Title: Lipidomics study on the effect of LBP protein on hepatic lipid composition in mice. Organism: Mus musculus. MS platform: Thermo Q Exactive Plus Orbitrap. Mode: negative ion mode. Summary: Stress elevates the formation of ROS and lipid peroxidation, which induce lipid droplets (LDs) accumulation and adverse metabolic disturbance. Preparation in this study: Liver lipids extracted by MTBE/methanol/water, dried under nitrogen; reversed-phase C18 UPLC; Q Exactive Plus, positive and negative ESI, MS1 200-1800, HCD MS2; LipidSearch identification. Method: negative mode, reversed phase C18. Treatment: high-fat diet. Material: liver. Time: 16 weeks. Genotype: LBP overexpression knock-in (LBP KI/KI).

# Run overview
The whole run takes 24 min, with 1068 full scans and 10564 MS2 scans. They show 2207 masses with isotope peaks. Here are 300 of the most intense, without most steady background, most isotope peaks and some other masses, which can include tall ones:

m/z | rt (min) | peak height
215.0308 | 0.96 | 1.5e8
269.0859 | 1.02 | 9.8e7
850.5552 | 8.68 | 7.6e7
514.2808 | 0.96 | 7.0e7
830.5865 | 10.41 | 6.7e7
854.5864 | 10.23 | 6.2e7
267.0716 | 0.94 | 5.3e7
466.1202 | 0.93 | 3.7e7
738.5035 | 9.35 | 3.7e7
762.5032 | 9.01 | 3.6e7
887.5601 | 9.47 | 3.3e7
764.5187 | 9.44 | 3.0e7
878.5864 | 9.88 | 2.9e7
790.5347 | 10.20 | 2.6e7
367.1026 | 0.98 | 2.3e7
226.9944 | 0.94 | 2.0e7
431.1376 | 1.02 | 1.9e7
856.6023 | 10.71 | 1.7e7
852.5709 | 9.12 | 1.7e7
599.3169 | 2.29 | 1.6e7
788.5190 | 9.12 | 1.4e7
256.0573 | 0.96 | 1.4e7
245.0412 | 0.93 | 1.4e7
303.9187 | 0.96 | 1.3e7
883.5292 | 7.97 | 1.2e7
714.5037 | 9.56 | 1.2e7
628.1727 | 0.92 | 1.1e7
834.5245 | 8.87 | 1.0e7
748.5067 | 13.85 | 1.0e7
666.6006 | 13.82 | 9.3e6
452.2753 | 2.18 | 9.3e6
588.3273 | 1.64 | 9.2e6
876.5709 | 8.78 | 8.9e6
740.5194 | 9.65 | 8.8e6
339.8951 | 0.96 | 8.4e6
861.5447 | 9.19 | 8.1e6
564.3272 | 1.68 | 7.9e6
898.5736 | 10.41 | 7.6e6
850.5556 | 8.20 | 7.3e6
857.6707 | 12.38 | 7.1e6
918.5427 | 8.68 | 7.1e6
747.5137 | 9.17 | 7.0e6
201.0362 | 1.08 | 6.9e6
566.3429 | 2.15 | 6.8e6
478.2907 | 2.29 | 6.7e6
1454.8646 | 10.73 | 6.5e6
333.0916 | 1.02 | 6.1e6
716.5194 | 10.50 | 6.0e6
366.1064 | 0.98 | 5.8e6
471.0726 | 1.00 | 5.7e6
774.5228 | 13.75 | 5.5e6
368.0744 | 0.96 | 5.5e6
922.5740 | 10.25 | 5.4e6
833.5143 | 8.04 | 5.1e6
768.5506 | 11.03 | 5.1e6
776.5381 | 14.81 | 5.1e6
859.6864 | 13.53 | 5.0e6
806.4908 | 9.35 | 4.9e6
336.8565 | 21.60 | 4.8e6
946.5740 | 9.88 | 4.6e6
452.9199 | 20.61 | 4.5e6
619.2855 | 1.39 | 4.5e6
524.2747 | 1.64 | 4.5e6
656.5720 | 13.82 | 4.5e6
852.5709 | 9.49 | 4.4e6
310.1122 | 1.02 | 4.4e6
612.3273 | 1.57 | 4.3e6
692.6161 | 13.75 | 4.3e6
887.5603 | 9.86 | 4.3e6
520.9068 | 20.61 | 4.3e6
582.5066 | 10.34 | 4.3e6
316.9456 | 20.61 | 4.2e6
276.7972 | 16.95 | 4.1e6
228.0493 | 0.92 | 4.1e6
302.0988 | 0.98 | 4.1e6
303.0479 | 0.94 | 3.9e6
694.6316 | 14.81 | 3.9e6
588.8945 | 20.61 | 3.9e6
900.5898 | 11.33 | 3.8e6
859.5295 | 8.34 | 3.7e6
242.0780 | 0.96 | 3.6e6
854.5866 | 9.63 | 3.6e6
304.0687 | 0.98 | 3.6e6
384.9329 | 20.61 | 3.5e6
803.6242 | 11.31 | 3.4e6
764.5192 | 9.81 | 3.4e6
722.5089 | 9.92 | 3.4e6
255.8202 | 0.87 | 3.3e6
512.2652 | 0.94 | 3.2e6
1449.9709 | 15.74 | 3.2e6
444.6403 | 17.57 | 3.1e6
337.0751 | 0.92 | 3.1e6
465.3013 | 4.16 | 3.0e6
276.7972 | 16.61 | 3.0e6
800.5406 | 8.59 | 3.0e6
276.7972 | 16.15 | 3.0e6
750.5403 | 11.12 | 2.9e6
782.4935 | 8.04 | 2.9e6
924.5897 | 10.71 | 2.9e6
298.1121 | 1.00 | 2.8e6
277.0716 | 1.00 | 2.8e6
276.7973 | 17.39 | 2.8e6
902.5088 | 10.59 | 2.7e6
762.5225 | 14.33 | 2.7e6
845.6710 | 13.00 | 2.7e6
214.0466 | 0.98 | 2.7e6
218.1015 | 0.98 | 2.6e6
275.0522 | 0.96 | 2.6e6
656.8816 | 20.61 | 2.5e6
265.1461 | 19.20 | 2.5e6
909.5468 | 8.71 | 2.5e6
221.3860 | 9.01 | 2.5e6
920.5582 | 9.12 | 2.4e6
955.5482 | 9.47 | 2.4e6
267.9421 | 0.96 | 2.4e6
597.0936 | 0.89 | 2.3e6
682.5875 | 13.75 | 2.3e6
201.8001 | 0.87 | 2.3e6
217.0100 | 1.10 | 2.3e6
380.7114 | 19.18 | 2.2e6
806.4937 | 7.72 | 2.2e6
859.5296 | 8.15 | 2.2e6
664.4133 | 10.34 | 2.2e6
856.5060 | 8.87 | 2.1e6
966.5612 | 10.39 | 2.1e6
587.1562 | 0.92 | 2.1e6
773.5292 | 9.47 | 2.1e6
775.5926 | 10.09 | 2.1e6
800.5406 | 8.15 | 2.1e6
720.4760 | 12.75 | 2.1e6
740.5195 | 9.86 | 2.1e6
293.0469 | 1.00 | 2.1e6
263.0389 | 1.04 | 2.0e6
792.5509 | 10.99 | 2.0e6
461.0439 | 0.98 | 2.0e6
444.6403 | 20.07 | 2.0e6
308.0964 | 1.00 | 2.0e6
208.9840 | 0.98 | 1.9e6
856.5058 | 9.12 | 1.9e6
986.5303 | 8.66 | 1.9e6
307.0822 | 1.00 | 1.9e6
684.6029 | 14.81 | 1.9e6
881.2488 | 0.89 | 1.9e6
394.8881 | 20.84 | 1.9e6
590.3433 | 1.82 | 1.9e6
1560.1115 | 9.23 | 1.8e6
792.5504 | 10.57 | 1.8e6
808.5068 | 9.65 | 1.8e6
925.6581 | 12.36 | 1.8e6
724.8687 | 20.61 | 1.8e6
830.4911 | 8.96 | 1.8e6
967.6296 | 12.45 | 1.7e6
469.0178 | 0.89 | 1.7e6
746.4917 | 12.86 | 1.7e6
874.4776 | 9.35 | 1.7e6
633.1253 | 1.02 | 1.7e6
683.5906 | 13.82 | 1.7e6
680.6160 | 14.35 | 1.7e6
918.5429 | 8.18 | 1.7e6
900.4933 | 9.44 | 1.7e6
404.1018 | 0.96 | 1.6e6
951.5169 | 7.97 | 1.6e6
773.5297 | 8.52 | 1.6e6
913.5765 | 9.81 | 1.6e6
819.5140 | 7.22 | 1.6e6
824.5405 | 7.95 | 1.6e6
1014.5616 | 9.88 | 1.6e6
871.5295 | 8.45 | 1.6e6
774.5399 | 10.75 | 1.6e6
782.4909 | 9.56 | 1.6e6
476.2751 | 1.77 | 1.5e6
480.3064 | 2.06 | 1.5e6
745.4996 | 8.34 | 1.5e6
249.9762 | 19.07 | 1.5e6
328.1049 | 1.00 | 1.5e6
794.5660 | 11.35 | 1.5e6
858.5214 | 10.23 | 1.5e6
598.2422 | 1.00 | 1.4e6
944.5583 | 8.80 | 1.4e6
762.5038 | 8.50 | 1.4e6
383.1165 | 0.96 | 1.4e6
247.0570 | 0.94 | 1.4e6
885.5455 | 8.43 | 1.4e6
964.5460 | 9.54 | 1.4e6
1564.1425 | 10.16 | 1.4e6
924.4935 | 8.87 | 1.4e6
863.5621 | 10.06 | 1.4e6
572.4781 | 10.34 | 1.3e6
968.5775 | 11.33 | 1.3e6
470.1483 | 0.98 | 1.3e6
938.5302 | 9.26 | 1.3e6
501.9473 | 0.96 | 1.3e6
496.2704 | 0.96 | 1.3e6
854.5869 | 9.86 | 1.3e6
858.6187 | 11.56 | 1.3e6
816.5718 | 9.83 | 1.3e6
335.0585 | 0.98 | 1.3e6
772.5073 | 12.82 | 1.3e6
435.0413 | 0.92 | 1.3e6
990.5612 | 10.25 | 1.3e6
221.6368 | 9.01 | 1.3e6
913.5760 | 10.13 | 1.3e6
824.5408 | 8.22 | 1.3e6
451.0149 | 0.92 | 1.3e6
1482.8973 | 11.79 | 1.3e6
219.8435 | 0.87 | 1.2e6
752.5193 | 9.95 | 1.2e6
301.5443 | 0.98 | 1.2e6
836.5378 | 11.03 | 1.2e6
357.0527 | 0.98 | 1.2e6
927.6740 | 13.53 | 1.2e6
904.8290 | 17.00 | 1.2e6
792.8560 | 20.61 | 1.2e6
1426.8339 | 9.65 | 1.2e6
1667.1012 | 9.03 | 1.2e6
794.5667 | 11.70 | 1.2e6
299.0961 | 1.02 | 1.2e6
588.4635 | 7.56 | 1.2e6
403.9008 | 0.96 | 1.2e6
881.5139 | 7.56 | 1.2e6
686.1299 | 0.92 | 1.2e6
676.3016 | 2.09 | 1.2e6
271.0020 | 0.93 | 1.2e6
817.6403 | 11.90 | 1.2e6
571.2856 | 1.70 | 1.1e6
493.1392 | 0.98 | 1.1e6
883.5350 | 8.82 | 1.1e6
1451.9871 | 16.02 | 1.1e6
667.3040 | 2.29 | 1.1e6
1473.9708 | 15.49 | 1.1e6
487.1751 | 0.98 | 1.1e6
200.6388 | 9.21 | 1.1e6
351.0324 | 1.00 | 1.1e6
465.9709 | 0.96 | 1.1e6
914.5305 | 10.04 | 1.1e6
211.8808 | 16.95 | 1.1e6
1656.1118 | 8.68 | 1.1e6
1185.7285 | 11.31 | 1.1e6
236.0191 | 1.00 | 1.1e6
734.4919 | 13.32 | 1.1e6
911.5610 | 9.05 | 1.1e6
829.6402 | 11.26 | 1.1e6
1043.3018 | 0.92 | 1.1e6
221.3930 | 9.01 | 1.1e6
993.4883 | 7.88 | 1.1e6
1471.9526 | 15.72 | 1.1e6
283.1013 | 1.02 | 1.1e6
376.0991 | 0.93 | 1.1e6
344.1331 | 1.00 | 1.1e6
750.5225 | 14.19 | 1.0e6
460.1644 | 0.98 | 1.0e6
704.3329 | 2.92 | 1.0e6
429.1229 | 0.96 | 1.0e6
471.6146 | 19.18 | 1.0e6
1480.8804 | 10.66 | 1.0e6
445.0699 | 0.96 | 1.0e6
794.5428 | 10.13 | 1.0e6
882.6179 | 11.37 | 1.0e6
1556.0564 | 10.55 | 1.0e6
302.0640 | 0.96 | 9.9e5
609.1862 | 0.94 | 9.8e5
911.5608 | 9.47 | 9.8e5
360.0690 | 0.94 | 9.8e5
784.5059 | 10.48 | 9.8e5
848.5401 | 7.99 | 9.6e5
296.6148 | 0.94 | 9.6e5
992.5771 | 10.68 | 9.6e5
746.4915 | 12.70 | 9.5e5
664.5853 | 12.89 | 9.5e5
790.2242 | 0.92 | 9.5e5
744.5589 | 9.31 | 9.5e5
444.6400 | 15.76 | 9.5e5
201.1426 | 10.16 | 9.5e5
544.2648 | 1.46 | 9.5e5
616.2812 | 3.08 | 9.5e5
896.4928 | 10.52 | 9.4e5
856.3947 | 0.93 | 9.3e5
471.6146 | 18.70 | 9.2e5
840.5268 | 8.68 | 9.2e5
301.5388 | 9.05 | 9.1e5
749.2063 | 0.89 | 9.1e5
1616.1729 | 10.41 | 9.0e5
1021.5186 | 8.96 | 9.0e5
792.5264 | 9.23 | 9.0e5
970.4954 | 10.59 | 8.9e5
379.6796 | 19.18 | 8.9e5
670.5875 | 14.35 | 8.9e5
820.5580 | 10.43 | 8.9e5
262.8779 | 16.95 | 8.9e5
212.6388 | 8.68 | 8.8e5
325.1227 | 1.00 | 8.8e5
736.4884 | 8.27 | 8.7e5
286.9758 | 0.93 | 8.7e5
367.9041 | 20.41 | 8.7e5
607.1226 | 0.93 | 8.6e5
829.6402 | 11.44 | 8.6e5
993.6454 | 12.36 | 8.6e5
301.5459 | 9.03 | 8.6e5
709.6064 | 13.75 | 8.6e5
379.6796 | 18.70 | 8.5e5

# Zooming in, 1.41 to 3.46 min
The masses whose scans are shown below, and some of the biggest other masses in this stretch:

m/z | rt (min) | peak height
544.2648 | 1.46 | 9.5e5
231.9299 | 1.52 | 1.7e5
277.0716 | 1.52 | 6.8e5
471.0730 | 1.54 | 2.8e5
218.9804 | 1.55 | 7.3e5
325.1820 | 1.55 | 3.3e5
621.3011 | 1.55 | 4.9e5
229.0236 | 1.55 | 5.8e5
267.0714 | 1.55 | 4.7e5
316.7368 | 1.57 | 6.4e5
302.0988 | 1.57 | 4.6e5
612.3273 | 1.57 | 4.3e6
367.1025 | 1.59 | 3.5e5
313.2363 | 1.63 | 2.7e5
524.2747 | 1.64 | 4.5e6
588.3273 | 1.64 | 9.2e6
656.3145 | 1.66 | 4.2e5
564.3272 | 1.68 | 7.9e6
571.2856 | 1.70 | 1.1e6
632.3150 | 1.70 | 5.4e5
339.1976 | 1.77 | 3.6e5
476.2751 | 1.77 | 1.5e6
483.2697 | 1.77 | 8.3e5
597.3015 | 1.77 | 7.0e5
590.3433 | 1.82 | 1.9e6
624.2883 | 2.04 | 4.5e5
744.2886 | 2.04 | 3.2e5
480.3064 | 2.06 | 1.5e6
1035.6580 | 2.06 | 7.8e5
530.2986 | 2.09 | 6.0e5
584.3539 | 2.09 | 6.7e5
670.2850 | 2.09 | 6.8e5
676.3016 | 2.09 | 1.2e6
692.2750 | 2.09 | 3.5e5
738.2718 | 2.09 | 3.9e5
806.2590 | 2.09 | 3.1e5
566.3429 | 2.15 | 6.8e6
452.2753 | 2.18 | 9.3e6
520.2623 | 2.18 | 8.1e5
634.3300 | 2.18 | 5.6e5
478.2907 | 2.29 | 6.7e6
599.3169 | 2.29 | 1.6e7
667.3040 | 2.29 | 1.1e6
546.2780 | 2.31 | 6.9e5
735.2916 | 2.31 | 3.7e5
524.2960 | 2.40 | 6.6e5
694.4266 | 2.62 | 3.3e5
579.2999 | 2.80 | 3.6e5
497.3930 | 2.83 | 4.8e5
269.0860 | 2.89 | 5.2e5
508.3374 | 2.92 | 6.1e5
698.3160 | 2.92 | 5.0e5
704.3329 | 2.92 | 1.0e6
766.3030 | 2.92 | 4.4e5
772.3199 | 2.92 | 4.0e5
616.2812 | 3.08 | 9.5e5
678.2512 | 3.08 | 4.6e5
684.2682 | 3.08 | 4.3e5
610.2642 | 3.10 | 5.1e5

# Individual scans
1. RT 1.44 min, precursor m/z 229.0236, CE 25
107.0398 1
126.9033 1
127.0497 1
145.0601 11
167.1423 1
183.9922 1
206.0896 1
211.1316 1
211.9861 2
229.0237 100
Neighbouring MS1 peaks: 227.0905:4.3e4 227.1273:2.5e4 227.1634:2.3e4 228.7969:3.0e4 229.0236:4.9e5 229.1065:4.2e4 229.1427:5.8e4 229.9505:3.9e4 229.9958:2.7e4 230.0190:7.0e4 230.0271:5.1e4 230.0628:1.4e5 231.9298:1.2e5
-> Likely inorganic or metal-containing ion. A better scan would help confirm this.

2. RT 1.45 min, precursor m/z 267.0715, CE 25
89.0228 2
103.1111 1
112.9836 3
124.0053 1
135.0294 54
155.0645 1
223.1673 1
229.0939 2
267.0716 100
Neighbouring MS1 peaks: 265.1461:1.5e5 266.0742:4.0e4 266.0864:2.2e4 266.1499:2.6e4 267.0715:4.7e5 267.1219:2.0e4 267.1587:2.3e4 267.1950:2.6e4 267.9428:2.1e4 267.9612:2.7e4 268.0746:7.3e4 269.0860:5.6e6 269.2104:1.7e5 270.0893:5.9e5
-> Best ion formula, uncertain: C10H11N4O5-.

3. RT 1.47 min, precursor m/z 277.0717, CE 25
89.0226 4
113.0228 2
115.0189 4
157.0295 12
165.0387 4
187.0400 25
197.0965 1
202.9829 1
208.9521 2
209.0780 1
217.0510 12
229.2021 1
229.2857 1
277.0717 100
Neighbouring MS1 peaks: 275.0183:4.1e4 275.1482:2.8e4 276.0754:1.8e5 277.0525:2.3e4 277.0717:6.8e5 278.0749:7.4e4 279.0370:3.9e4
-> Losses from the precursor: C2H4O2 to 217.0510, C6H10O5 to 115.0189.

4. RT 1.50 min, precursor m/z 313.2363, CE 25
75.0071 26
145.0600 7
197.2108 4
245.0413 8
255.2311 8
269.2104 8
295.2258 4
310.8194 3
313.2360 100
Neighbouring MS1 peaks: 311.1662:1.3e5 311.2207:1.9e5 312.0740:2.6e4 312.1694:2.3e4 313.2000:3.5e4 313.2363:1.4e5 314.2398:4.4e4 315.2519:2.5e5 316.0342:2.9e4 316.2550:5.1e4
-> Best ion formula, uncertain: C18H33O4-.

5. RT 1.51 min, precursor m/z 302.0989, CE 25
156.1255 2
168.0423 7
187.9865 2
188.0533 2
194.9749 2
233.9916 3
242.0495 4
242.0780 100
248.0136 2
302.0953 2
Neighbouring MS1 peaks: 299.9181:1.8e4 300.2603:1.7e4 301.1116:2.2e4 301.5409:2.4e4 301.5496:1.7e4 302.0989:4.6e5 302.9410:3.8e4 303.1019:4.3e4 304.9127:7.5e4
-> Likely Glycero-3-phosphocholine, C[N+](C)(C)CCOP(=O)([O-])OCC(O)CO (C8H20NO6P, [M+HCOO]-).
Candidates for C8H20NO6P [M+HCOO]-, with the chance of each: Glycero-3-phosphocholine, C[N+](C)(C)CCOP(=O)([O-])OCC(O)CO, p=74%; none of these, p=26%
Assigned peaks: m/z 168.0423 C4H11NO4P-; m/z 242.0780 C7H17NO6P- (C2H4O2 lost); m/z 302.0953 C9H21NO8P- (precursor)

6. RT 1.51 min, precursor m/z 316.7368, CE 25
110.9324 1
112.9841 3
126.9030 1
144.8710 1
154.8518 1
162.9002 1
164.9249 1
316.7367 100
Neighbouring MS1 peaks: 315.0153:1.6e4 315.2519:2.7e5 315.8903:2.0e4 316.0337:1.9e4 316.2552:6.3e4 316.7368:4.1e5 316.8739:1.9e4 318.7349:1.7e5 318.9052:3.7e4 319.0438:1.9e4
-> Likely inorganic or metal-containing ion.

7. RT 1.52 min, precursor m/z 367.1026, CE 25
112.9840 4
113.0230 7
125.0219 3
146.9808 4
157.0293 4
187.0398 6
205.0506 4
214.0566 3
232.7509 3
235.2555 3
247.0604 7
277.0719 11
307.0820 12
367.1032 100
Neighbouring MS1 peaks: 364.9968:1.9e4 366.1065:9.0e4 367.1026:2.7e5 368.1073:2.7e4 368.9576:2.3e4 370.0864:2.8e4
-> Losses from the precursor: C2H4O2 to 307.0820, C6H10O5 to 205.0506, C6H12O6 to 187.0398.

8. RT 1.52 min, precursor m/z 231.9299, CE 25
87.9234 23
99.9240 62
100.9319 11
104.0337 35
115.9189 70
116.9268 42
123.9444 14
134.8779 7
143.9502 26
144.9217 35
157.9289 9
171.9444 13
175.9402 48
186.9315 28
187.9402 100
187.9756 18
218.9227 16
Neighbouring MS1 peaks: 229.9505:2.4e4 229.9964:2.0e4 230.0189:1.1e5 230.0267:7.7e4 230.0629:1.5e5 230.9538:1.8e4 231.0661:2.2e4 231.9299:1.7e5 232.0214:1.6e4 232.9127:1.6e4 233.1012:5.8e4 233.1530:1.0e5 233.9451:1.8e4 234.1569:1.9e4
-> Likely inorganic or metal-containing ion.

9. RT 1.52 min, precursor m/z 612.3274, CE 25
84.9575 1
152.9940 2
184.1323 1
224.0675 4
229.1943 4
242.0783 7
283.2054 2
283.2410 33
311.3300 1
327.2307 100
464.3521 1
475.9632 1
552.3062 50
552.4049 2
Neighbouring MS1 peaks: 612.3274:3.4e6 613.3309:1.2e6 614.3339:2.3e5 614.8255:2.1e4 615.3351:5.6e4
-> Level 3: LPC 22:6 | C30H50NO7P | [M+HCOO]-.
Assigned peaks: m/z 229.1943 C17H25-; m/z 242.0783 C7H17NO6P-; m/z 283.2410 C21H31-; m/z 327.2307 C22H31O2-; m/z 552.3062 C29H47NO7P- (C2H4O2 lost)

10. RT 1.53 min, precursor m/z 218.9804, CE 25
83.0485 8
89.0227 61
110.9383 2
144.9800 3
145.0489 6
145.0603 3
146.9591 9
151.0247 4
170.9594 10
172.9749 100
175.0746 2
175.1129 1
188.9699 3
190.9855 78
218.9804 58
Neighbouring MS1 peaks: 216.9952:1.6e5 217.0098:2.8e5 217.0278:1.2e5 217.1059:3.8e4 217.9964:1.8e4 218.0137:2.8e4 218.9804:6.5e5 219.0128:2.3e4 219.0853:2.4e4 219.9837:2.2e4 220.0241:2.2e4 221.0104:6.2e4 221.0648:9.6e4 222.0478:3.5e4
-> Likely inorganic or metal-containing ion.

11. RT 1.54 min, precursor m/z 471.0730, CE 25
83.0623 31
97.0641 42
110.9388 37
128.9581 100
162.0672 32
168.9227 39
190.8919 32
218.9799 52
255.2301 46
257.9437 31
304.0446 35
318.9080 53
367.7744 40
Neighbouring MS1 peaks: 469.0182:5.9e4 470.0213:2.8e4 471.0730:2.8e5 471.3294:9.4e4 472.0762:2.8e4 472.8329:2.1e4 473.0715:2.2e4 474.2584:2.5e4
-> Likely inorganic or metal-containing ion.

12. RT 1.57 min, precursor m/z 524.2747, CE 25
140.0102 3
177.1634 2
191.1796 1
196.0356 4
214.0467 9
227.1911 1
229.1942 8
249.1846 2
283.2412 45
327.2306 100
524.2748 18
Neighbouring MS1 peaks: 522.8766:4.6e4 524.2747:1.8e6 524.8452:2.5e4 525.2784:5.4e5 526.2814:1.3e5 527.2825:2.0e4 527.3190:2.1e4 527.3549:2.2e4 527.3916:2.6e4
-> [M-H]- of LPE 22:6, C27H44NO7P (rule-based lipid annotation).
Assigned peaks: m/z 196.0356 C5H11NO5P-; m/z 214.0467 C5H13NO6P-; m/z 229.1942 C17H25-; m/z 283.2412 C21H31-; m/z 327.2306 C22H31O2-; m/z 524.2748 C27H43NO7P- (precursor)

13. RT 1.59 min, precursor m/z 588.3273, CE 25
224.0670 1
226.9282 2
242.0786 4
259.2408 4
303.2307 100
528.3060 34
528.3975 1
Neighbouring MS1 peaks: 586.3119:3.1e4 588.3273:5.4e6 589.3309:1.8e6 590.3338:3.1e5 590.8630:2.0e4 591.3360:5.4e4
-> Level 3: LPC 20:4 | C28H50NO7P | [M+HCOO]-.
Assigned peaks: m/z 303.2307 C20H31O2-; m/z 528.3060 C27H47NO7P- (C2H4O2 lost)

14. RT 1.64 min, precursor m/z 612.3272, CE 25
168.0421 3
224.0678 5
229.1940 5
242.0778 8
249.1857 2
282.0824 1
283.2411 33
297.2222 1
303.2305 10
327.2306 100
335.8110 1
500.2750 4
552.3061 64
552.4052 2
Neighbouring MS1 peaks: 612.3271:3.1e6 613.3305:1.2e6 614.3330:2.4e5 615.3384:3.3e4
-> LPC 22:6, C30H50NO7P, [M+HCOO]-; lysophosphatidylcholine by its class-specific fragments.
Assigned peaks: m/z 224.0678 C7H15NO5P-; m/z 229.1940 C17H25-; m/z 242.0778 C7H17NO6P-; m/z 283.2411 C21H31-; m/z 303.2305 C20H31O2-; m/z 327.2306 C22H31O2-; m/z 552.3061 C29H47NO7P- (C2H4O2 lost)

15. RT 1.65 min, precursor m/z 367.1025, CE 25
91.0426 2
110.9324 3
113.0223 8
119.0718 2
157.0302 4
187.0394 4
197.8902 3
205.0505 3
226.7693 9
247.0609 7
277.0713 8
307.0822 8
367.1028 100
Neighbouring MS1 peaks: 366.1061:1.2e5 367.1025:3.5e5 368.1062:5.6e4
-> Losses from the precursor: C6H10O5 to 205.0505, C6H12O6 to 187.0394.

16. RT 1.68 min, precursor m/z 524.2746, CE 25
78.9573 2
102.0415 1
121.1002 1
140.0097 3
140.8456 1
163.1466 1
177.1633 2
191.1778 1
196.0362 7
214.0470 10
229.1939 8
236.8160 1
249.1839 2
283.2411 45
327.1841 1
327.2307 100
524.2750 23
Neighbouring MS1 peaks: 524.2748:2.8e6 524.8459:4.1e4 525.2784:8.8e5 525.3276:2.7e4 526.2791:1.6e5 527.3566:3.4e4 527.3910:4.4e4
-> LPE 22:6, C27H44NO7P, [M-H]-; lysophosphatidylethanolamine by its class-specific fragments. The chain is known only by its carbons and double bonds.
Assigned peaks: m/z 196.0362 C5H11NO5P-; m/z 214.0470 C5H13NO6P-; m/z 229.1939 C17H25-; m/z 283.2411 C21H31-; m/z 327.2307 C22H31O2-; m/z 524.2750 C27H43NO7P- (precursor)

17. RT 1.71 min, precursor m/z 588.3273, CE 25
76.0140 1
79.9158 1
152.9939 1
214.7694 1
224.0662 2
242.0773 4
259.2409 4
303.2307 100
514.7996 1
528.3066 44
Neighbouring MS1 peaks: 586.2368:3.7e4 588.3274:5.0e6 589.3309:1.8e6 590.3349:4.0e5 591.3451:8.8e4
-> Fragments are those of a lysophosphatidylcholine. Mass fits LPC 20:4, C28H50NO7P, as [M+HCOO]-.
Assigned peaks: m/z 259.2409 C19H31-; m/z 303.2307 C20H31O2-; m/z 528.3066 C27H47NO7P- (C2H4O2 lost)

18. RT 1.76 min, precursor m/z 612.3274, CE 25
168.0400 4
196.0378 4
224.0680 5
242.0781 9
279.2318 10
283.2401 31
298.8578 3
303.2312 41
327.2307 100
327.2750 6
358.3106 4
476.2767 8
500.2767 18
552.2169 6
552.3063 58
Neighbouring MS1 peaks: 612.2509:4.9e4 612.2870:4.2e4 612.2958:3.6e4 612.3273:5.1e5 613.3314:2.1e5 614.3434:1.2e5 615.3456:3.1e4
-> Fragments are those of a lysophosphatidylcholine. Mass fits LPC 22:6, C30H50NO7P, as [M+HCOO]-.
Assigned peaks: m/z 224.0680 C7H15NO5P-; m/z 242.0781 C7H17NO6P-; m/z 283.2401 C21H31-; m/z 303.2312 C20H31O2-; m/z 327.2307 C22H31O2-; m/z 476.2767 C30H38NO4-; m/z 552.3063 C29H47NO7P- (C2H4O2 lost)

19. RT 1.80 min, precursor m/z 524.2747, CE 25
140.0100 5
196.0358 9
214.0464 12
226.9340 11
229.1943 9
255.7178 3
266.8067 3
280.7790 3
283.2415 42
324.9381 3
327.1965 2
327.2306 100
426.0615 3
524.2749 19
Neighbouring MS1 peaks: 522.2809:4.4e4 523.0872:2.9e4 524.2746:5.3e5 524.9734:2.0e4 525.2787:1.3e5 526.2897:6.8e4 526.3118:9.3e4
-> [M-H]- of LPE 22:6, C27H44NO7P (rule-based lipid annotation).
Assigned peaks: m/z 140.0100 C2H7NO4P-; m/z 196.0358 C5H11NO5P-; m/z 214.0464 C5H13NO6P-; m/z 229.1943 C17H25-; m/z 283.2415 C21H31-; m/z 327.2306 C22H31O2-; m/z 524.2749 C27H43NO7P- (precursor)

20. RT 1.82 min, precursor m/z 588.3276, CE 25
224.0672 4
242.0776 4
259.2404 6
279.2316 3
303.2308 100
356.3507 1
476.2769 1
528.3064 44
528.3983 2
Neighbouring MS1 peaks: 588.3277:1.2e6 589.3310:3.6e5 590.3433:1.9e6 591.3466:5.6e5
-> [M+HCOO]- of LPC 20:4, C28H50NO7P (rule-based lipid annotation).
Assigned peaks: m/z 242.0776 C7H17NO6P-; m/z 259.2404 C19H31-; m/z 303.2308 C20H31O2-; m/z 528.3064 C27H47NO7P- (C2H4O2 lost)

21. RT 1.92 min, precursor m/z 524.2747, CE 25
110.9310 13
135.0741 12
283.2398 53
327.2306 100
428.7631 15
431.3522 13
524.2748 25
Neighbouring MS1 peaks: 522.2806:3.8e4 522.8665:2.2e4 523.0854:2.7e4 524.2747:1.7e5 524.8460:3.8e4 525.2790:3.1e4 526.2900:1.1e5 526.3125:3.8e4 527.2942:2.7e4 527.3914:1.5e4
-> C27H43NO7P-; most likely C27H44NO7P as [M-H]-. No structure assigned.

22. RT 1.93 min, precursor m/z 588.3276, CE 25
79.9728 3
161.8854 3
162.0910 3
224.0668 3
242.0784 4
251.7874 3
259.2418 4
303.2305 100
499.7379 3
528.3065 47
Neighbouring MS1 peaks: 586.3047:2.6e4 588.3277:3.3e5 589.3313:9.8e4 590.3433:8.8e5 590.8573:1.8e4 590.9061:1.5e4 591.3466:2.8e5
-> lysophosphatidylcholine; LPC 20:4; C28H50NO7P; [M+HCOO]-.
Assigned peaks: m/z 242.0784 C7H17NO6P-; m/z 303.2305 C20H31O2-; m/z 528.3065 C27H47NO7P- (C2H4O2 lost)

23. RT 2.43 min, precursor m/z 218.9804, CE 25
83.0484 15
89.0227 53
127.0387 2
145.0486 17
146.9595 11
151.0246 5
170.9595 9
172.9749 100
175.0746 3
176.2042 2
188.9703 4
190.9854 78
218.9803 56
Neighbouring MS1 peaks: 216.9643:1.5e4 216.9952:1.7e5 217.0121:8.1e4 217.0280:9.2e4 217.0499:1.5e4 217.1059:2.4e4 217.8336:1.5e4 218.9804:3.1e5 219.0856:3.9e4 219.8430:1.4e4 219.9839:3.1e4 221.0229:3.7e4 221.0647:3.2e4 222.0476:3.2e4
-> Likely inorganic or metal-containing ion.

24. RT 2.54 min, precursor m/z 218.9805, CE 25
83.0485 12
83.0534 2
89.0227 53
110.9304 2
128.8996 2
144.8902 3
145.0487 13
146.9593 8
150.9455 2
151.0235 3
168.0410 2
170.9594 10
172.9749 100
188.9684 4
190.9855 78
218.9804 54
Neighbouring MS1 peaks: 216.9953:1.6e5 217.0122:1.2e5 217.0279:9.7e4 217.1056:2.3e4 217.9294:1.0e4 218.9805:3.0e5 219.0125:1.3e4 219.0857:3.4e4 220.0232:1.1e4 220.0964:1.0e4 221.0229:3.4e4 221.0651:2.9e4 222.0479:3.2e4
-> Likely inorganic or metal-containing ion.

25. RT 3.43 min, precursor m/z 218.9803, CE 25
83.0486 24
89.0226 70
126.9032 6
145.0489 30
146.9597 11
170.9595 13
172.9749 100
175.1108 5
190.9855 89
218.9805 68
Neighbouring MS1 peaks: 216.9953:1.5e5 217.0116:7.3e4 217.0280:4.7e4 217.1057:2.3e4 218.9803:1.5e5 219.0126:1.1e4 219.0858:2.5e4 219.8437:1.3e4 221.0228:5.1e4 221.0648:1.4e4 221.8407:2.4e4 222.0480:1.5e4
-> Likely inorganic or metal-containing ion.

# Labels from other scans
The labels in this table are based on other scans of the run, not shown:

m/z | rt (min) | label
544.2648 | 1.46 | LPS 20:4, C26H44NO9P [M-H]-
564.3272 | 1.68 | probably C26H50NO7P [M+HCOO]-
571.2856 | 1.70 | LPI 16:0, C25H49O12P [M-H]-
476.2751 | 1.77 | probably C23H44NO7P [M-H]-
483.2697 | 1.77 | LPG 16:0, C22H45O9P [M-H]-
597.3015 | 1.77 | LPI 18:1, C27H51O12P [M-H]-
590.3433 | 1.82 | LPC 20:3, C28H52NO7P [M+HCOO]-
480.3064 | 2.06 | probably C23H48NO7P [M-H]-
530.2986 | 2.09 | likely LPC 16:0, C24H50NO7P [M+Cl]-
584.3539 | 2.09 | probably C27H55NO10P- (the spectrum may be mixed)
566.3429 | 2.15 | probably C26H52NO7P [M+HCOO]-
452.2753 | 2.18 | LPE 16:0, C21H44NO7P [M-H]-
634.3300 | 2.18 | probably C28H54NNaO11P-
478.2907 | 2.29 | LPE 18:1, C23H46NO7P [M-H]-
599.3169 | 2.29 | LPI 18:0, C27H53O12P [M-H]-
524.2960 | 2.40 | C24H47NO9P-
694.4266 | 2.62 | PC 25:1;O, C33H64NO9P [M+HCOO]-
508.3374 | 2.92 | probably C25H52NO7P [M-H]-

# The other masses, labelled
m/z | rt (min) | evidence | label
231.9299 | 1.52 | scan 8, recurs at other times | probably an inorganic or metal-containing ion (perhaps background, or a peak's tail)
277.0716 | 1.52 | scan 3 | no label
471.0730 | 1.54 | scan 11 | probably an inorganic or metal-containing ion
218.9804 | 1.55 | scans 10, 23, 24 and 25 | probably an inorganic or metal-containing ion
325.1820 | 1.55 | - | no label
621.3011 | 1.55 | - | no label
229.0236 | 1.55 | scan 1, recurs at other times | probably an inorganic or metal-containing ion (perhaps background, or a peak's tail)
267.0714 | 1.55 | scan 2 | tentatively C10H11N4O5-
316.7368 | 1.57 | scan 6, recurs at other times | probably an inorganic or metal-containing ion (perhaps background, or a peak's tail)
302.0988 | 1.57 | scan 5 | likely Glycero-3-phosphocholine, C8H20NO6P [M+HCOO]-
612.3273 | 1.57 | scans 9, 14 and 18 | LPC 22:6, C30H50NO7P [M+HCOO]-
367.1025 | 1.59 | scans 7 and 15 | no label
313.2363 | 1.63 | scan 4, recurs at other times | tentatively C18H33O4- (perhaps background, or a peak's tail)
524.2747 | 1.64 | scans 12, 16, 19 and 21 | LPE 22:6, C27H44NO7P [M-H]-
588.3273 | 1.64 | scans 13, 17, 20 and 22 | LPC 20:4, C28H50NO7P [M+HCOO]-
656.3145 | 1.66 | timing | probably [M+HCOO+HCOONa]- of the molecule that gives 588.3273 (LPC 20:4)
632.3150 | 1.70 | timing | probably [M+HCOO+HCOONa]- of the molecule that gives 564.3272 (C26H50NO7P)
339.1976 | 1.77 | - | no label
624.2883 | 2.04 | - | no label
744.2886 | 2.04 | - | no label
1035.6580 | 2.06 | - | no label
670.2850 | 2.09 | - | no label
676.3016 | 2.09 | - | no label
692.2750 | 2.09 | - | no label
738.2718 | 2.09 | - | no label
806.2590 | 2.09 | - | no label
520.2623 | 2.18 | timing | probably [M-H+HCOONa]- of the molecule that gives 452.2753 (LPE 16:0)
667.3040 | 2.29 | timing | probably [M-H+HCOONa]- of the molecule that gives 599.3169 (LPI 18:0)
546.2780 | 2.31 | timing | probably [M-H+HCOONa]- of the molecule that gives 478.2907 (LPE 18:1)
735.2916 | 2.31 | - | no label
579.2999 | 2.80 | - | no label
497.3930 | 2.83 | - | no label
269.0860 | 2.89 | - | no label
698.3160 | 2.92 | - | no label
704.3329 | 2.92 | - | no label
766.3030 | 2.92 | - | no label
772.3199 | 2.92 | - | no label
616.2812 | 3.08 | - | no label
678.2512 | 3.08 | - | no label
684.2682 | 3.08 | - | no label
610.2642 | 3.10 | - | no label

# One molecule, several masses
- At 1.64 min, 2 masses probably come from one molecule, LPC 20:4 (C28H50NO7P): 588.3273 [M+HCOO]- and 656.3145 [M+HCOO+HCOONa]-.
- At 1.68 min, 2 masses probably come from one molecule, C26H50NO7P: 564.3272 [M+HCOO]- and 632.3150 [M+HCOO+HCOONa]-.
- At 2.18 min, 2 masses probably come from one molecule, LPE 16:0 (C21H44NO7P): 452.2753 [M-H]- and 520.2623 [M-H+HCOONa]-.
- At 2.29 min, 2 masses probably come from one molecule, LPI 18:0 (C27H53O12P): 599.3169 [M-H]- and 667.3040 [M-H+HCOONa]-.
- At 2.29 min, 2 masses probably come from one molecule, LPE 18:1 (C23H46NO7P): 478.2907 [M-H]- and 546.2780 [M-H+HCOONa]-.